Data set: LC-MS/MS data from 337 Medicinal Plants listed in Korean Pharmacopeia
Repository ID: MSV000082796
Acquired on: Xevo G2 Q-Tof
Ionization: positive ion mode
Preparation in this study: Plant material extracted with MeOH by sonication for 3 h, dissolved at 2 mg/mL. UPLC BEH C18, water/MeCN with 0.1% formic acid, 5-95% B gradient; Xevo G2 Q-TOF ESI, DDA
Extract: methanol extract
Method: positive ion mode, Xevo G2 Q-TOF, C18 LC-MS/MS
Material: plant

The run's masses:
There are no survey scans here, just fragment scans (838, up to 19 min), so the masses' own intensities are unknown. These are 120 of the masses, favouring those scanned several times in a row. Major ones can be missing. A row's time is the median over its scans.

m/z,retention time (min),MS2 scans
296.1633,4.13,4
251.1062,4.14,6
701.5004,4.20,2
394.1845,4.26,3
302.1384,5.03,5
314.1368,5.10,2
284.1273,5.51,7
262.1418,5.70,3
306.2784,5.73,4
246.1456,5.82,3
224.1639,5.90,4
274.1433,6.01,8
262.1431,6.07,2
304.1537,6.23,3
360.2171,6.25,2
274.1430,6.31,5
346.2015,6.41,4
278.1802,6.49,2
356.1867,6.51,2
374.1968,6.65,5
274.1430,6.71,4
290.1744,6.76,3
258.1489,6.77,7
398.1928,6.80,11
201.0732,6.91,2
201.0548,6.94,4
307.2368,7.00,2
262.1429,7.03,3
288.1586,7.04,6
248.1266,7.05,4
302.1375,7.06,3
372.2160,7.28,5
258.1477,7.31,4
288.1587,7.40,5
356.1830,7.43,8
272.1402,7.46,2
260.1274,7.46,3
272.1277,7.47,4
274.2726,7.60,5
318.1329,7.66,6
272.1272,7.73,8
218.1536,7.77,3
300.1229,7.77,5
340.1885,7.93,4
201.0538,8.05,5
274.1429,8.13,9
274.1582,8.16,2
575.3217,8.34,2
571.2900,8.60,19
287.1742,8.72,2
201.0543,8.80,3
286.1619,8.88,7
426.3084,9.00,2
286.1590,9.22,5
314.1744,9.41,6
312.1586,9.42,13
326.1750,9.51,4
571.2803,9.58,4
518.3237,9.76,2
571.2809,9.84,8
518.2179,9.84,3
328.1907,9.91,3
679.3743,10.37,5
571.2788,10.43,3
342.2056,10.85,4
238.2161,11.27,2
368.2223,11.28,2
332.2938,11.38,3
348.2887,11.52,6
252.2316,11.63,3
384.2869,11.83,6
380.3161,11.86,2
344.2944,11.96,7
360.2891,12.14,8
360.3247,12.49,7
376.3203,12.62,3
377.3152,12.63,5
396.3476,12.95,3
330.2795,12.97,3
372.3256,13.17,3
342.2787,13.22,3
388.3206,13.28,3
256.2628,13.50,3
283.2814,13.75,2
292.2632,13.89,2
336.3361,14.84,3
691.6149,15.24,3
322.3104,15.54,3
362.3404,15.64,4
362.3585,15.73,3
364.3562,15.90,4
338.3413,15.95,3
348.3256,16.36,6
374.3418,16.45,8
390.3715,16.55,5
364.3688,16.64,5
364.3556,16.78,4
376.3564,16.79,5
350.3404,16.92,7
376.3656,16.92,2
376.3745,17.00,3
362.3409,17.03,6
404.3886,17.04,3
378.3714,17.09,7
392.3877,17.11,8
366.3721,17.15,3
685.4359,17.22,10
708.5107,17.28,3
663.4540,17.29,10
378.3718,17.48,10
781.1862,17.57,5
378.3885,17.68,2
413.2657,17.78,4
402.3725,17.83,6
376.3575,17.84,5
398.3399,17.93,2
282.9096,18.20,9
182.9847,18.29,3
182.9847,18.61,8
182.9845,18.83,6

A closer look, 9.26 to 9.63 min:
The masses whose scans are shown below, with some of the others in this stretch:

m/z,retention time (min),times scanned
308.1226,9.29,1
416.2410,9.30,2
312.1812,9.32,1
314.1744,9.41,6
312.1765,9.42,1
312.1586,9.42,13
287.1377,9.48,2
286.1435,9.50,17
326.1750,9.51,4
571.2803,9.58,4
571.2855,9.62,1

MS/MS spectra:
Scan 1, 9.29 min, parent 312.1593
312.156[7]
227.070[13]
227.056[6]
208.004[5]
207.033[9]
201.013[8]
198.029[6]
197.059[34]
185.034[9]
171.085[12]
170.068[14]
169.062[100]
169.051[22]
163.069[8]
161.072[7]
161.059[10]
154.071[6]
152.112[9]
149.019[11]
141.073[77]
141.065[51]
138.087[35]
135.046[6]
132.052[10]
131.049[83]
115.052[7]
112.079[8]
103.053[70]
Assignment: Ion C19H22NO3+, likely [M+H]+ of C19H21NO3; structure open. Some main peaks are unassigned, so the spectrum may be mixed.

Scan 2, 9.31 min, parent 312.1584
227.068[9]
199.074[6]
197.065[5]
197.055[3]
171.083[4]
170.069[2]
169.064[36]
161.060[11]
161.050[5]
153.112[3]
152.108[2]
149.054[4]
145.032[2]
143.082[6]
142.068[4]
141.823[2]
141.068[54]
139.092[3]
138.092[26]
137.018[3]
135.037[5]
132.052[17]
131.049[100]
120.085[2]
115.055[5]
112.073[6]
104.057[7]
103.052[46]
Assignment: Ion C19H22NO3+, likely [M+H]+ of C19H21NO3; structure open. This scan alone may not settle the call.
Ranked candidates for C19H21NO3 [M+H]+: Piperettine, O=C(C=CC=CC=Cc1ccc2c(c1)OCO2)N1CCCCC1 (0.39); not listed (0.61)
Peaks: 131.049 C9H7O+ (C10H15NO2 lost); 138.092 C8H12NO+ (C11H10O2 lost); 141.068 C11H9+ (C8H13NO3 lost); 169.064 C12H9O+ (C7H13NO2 lost); 199.074 C13H11O2+ (C6H11NO lost); 227.068 C14H11O3+ (C5H11N lost)

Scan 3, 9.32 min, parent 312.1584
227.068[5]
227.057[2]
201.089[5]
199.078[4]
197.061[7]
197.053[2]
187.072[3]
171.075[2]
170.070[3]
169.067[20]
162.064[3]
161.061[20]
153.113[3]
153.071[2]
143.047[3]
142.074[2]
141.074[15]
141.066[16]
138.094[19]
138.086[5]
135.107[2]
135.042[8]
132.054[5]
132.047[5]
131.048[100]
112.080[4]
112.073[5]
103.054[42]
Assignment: Ion formula C19H22NO3+; adduct and structure open. This scan alone may not settle the call.
Peaks: 103.054 C8H7+; 131.048 C9H7O+ (C10H15NO2 lost); 201.089 C13H13O2+ (C6H9NO lost); 227.068 C14H11O3+ (C5H11N lost)

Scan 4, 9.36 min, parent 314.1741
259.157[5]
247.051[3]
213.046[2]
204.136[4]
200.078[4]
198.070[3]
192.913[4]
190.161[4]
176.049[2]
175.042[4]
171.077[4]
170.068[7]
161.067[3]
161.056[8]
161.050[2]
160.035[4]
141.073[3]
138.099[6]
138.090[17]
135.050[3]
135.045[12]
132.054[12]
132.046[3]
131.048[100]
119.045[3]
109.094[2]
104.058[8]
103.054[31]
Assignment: Ion formula probably C19H24NO3+. This scan alone may not settle the call.
Peaks: 103.054 C8H7+; 131.048 C9H7O+ (C10H17NO2 lost); 138.090 C8H12NO+ (C11H12O2 lost)

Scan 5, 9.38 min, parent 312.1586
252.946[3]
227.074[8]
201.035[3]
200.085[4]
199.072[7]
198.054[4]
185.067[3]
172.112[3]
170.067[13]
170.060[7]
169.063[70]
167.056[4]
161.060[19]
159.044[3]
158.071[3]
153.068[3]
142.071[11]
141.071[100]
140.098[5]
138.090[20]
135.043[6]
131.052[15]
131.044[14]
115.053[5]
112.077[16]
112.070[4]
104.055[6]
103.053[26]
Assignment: Ion formula C19H22NO3+; adduct and structure open. This scan alone may not settle the call.

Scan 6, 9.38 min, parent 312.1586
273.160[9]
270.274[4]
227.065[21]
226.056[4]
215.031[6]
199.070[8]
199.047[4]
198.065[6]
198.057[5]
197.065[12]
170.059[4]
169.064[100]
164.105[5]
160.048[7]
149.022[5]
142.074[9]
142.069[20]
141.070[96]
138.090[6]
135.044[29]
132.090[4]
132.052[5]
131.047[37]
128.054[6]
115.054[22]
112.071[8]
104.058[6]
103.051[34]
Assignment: Ion formula C19H22NO3+; adduct and structure open. This scan alone may not settle the call.
Peaks: 115.054 C9H7+ (C10H15NO3 lost); 131.047 C9H7O+ (C10H15NO2 lost); 135.044 C8H7O2+ (C11H15NO lost); 138.090 C8H12NO+ (C11H10O2 lost); 141.070 C11H9+ (C8H13NO3 lost); 149.022 C8H5O3+ (C11H17N lost); 164.105 C10H14NO+ (C9H8O2 lost); 169.064 C12H9O+ (C7H13NO2 lost); 170.059 C11H8NO+ (C8H14O2 lost)

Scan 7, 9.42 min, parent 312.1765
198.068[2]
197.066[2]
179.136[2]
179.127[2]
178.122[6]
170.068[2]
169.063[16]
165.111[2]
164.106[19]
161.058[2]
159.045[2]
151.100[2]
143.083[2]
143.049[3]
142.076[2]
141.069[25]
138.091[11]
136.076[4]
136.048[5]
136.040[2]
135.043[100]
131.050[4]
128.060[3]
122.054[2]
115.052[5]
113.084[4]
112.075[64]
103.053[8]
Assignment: Low-mass fragments fit 141.069 C11H9+, 103.053 C8H7+. Candidate ion formulas, none certain: C14H25F3NO3+ 0.11. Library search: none.

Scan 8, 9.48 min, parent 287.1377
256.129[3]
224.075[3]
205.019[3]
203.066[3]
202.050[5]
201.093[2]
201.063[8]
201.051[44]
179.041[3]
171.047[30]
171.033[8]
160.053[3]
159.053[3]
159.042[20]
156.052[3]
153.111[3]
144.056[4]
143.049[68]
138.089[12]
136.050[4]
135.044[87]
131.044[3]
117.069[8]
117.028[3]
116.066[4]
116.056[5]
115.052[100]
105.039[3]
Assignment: Ion C16H19N2O3+, likely [M+H]+ of C16H18N2O3; structure open. Likely class: Benzodioxoles.
Ranked candidates for C16H18N2O3 [M+H]+: O=C(C=CC=Cc1ccc2c(c1)OCO2)N1CCNCC1 (0.50); not listed (0.50)
Peaks: 115.052 C9H7+ (C7H12N2O3 lost); 117.069 C9H9+ (C7H10N2O3 lost); 135.044 C8H7O2+ (C8H12N2O lost); 138.089 C8H12NO+ (C8H7NO2 lost); 143.049 C10H7O+ (C6H12N2O2 lost); 159.042 C10H7O2+ (C6H12N2O lost); 201.063 C11H9N2O2+ (C5H10O lost); 202.050 C11H8NO3+ (C5H11N lost)

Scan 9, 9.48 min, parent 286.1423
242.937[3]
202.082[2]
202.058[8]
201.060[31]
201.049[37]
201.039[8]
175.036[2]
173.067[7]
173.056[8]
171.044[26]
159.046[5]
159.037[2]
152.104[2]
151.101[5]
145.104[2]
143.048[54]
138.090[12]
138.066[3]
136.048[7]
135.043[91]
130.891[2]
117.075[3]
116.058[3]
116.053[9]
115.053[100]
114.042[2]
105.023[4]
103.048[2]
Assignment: [M+H]+ of C17H19NO3, probably Piperine, O=C(C=CC=Cc1ccc2c(c1)OCO2)N1CCCCC1. Likely class: Benzodioxoles.
Ranked candidates for C17H19NO3 [M+H]+: Piperine, O=C(C=CC=Cc1ccc2c(c1)OCO2)N1CCCCC1 (0.89); not listed (0.11)
Peaks: 115.053 C9H7+ (C8H13NO3 lost); 135.043 C8H7O2+ (C9H13NO lost); 138.090 C8H12NO+ from *C=CC(=O)N1CCCCC1; 143.048 C10H7O+ (C7H13NO2 lost); 171.044 C11H7O2+ (C6H13NO lost)

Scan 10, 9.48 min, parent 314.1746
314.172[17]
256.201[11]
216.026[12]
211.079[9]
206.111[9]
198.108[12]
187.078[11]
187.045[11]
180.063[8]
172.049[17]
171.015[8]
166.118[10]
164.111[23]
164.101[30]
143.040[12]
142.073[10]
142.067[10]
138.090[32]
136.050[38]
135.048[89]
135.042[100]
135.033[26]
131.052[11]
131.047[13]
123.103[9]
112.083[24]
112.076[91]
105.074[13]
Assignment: Ion formula C19H24NO3+; adduct and structure open. Some main peaks are unassigned, so the spectrum may be mixed.

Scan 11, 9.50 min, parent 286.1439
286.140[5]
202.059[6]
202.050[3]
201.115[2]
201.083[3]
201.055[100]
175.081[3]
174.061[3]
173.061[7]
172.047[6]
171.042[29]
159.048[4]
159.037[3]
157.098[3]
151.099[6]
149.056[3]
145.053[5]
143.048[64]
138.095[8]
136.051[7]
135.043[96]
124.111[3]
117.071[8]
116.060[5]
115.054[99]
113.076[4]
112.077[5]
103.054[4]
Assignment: [M+H]+ of Piperine (C17H19NO3); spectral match. c1cc(C=CC=CC(=O)N2CCCCC2)cc2c1OCO2. Compound class: Alkaloids and derivatives.
Peaks: 103.054 C8H7+ (C9H13NO3 lost); 115.054 C9H7+ (C8H13NO3 lost); 135.043 C8H7O2+ (C9H13NO lost); 143.048 C10H7O+ (C7H13NO2 lost); 171.042 C11H7O2+ (C6H13NO lost); 201.055 C12H9O3+ from *C(=O)C=CC=Cc1ccc2c(c1)OCO2; 286.140 precursor

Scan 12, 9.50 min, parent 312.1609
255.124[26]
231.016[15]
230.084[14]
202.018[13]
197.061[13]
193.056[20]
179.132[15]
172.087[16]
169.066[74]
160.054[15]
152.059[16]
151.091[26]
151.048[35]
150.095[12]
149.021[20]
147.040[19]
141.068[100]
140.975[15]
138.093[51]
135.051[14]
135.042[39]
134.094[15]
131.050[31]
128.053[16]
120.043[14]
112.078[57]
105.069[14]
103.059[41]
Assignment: Ion formula probably C19H22NO3+.

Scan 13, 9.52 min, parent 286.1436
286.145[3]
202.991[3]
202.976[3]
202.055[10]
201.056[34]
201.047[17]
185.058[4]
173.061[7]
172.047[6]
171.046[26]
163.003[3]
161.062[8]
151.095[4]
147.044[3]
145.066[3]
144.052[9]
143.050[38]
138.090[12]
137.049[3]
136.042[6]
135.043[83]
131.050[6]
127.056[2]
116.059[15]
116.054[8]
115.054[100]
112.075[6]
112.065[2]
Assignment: Ion C17H20NO3+, likely [M+H]+ of C17H19NO3; structure open. This scan alone may not settle the call.
Ranked candidates for C17H19NO3 [M+H]+: Piperine, O=C(C=CC=Cc1ccc2c(c1)OCO2)N1CCCCC1 (0.46); not listed (0.54)
Peaks: 112.075 C6H10NO+ (C11H10O2 lost); 115.054 C9H7+ (C8H13NO3 lost); 135.043 C8H7O2+ (C9H13NO lost); 138.090 C8H12NO+ (C9H8O2 lost); 286.145 precursor

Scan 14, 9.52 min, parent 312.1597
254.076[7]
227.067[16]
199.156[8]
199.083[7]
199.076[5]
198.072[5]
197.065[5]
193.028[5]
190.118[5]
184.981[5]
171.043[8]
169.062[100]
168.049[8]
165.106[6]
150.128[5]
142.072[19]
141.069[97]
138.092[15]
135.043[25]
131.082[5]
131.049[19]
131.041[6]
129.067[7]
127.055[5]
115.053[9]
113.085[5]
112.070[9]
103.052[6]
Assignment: Ion formula C19H22NO3+; adduct and structure open. Likely class: Benzodioxoles.
Peaks: 115.053 C9H7+ (C10H15NO3 lost); 131.049 C9H7O+ (C10H15NO2 lost); 135.043 C8H7O2+ (C11H15NO lost); 141.069 C11H9+ (C8H13NO3 lost); 150.128 C10H16N+ (C9H6O3 lost); 169.062 C12H9O+ (C7H13NO2 lost); 171.043 C11H7O2+ (C8H15NO lost); 199.076 C13H11O2+ (C6H11NO lost); 227.067 C14H11O3+ (C5H11N lost)

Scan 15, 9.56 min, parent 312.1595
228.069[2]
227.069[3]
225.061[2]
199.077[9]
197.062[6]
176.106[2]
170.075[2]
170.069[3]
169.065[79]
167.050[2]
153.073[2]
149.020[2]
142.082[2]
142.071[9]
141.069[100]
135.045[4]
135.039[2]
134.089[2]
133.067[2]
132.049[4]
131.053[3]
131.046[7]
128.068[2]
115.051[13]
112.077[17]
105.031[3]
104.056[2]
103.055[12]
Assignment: Ion formula C19H22NO3+; adduct and structure open. This scan alone may not settle the call.
Peaks: 103.055 C8H7+; 141.069 C11H9+ (C8H13NO3 lost); 169.065 C12H9O+ (C7H13NO2 lost)

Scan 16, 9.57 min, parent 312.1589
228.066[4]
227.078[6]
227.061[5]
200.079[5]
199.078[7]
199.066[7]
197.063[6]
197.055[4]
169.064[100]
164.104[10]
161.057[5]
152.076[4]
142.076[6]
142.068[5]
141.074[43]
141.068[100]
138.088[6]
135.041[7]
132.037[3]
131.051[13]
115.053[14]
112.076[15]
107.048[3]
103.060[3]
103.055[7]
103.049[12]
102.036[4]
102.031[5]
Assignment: Ion C19H22NO3+, likely [M+H]+ of C19H21NO3; structure open.
Ranked candidates for C19H21NO3 [M+H]+: Piperettine, O=C(C=CC=CC=Cc1ccc2c(c1)OCO2)N1CCCCC1 (0.38); not listed (0.62)
Peaks: 112.076 C6H10NO+; 115.053 C9H7+ (C10H15NO3 lost); 141.068 C11H9+ (C8H13NO3 lost); 169.064 C12H9O+ (C7H13NO2 lost)

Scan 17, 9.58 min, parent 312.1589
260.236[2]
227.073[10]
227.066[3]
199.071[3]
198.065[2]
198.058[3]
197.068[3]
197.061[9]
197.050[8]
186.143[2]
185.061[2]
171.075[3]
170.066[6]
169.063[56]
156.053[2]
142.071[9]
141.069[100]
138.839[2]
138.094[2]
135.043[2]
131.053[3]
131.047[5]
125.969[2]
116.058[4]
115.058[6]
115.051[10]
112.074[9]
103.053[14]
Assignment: Ion formula C19H22NO3+; adduct and structure open. This scan alone may not settle the call.
Peaks: 103.053 C8H7+; 112.074 C6H10NO+; 131.047 C9H7O+ (C10H15NO2 lost); 141.069 C11H9+ (C8H13NO3 lost); 169.063 C12H9O+ (C7H13NO2 lost)

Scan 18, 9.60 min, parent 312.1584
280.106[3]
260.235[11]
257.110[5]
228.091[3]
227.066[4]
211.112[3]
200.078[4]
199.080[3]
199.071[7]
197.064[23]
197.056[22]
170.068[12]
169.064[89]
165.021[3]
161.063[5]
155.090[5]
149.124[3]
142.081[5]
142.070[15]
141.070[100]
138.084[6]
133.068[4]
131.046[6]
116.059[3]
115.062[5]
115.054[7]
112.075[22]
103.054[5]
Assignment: Ion C19H22NO3+, likely [M+H]+ of C19H21NO3; structure open. This scan alone may not settle the call.
Ranked candidates for C19H21NO3 [M+H]+: Piperettine, O=C(C=CC=CC=Cc1ccc2c(c1)OCO2)N1CCCCC1 (0.34); not listed (0.66)
Peaks: 103.054 C8H7+; 112.075 C6H10NO+; 115.054 C9H7+ (C10H15NO3 lost); 141.070 C11H9+ (C8H13NO3 lost); 169.064 C12H9O+ (C7H13NO2 lost)

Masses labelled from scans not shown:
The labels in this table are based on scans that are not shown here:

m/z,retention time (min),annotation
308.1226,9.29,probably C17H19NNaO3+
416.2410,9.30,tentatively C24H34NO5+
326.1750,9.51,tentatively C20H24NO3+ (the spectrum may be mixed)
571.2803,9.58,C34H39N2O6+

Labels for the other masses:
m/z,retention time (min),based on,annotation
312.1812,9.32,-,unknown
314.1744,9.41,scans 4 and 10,tentatively C19H24NO3+
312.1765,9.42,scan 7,unknown
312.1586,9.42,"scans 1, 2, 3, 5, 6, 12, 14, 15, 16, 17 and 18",probably C19H21NO3 [M+H]+ (the spectrum may be mixed)
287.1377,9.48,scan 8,probably C16H18N2O3 [M+H]+
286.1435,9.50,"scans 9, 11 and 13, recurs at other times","likely Piperine, C17H19NO3 [M+H]+ (perhaps background, or a peak's tail)"
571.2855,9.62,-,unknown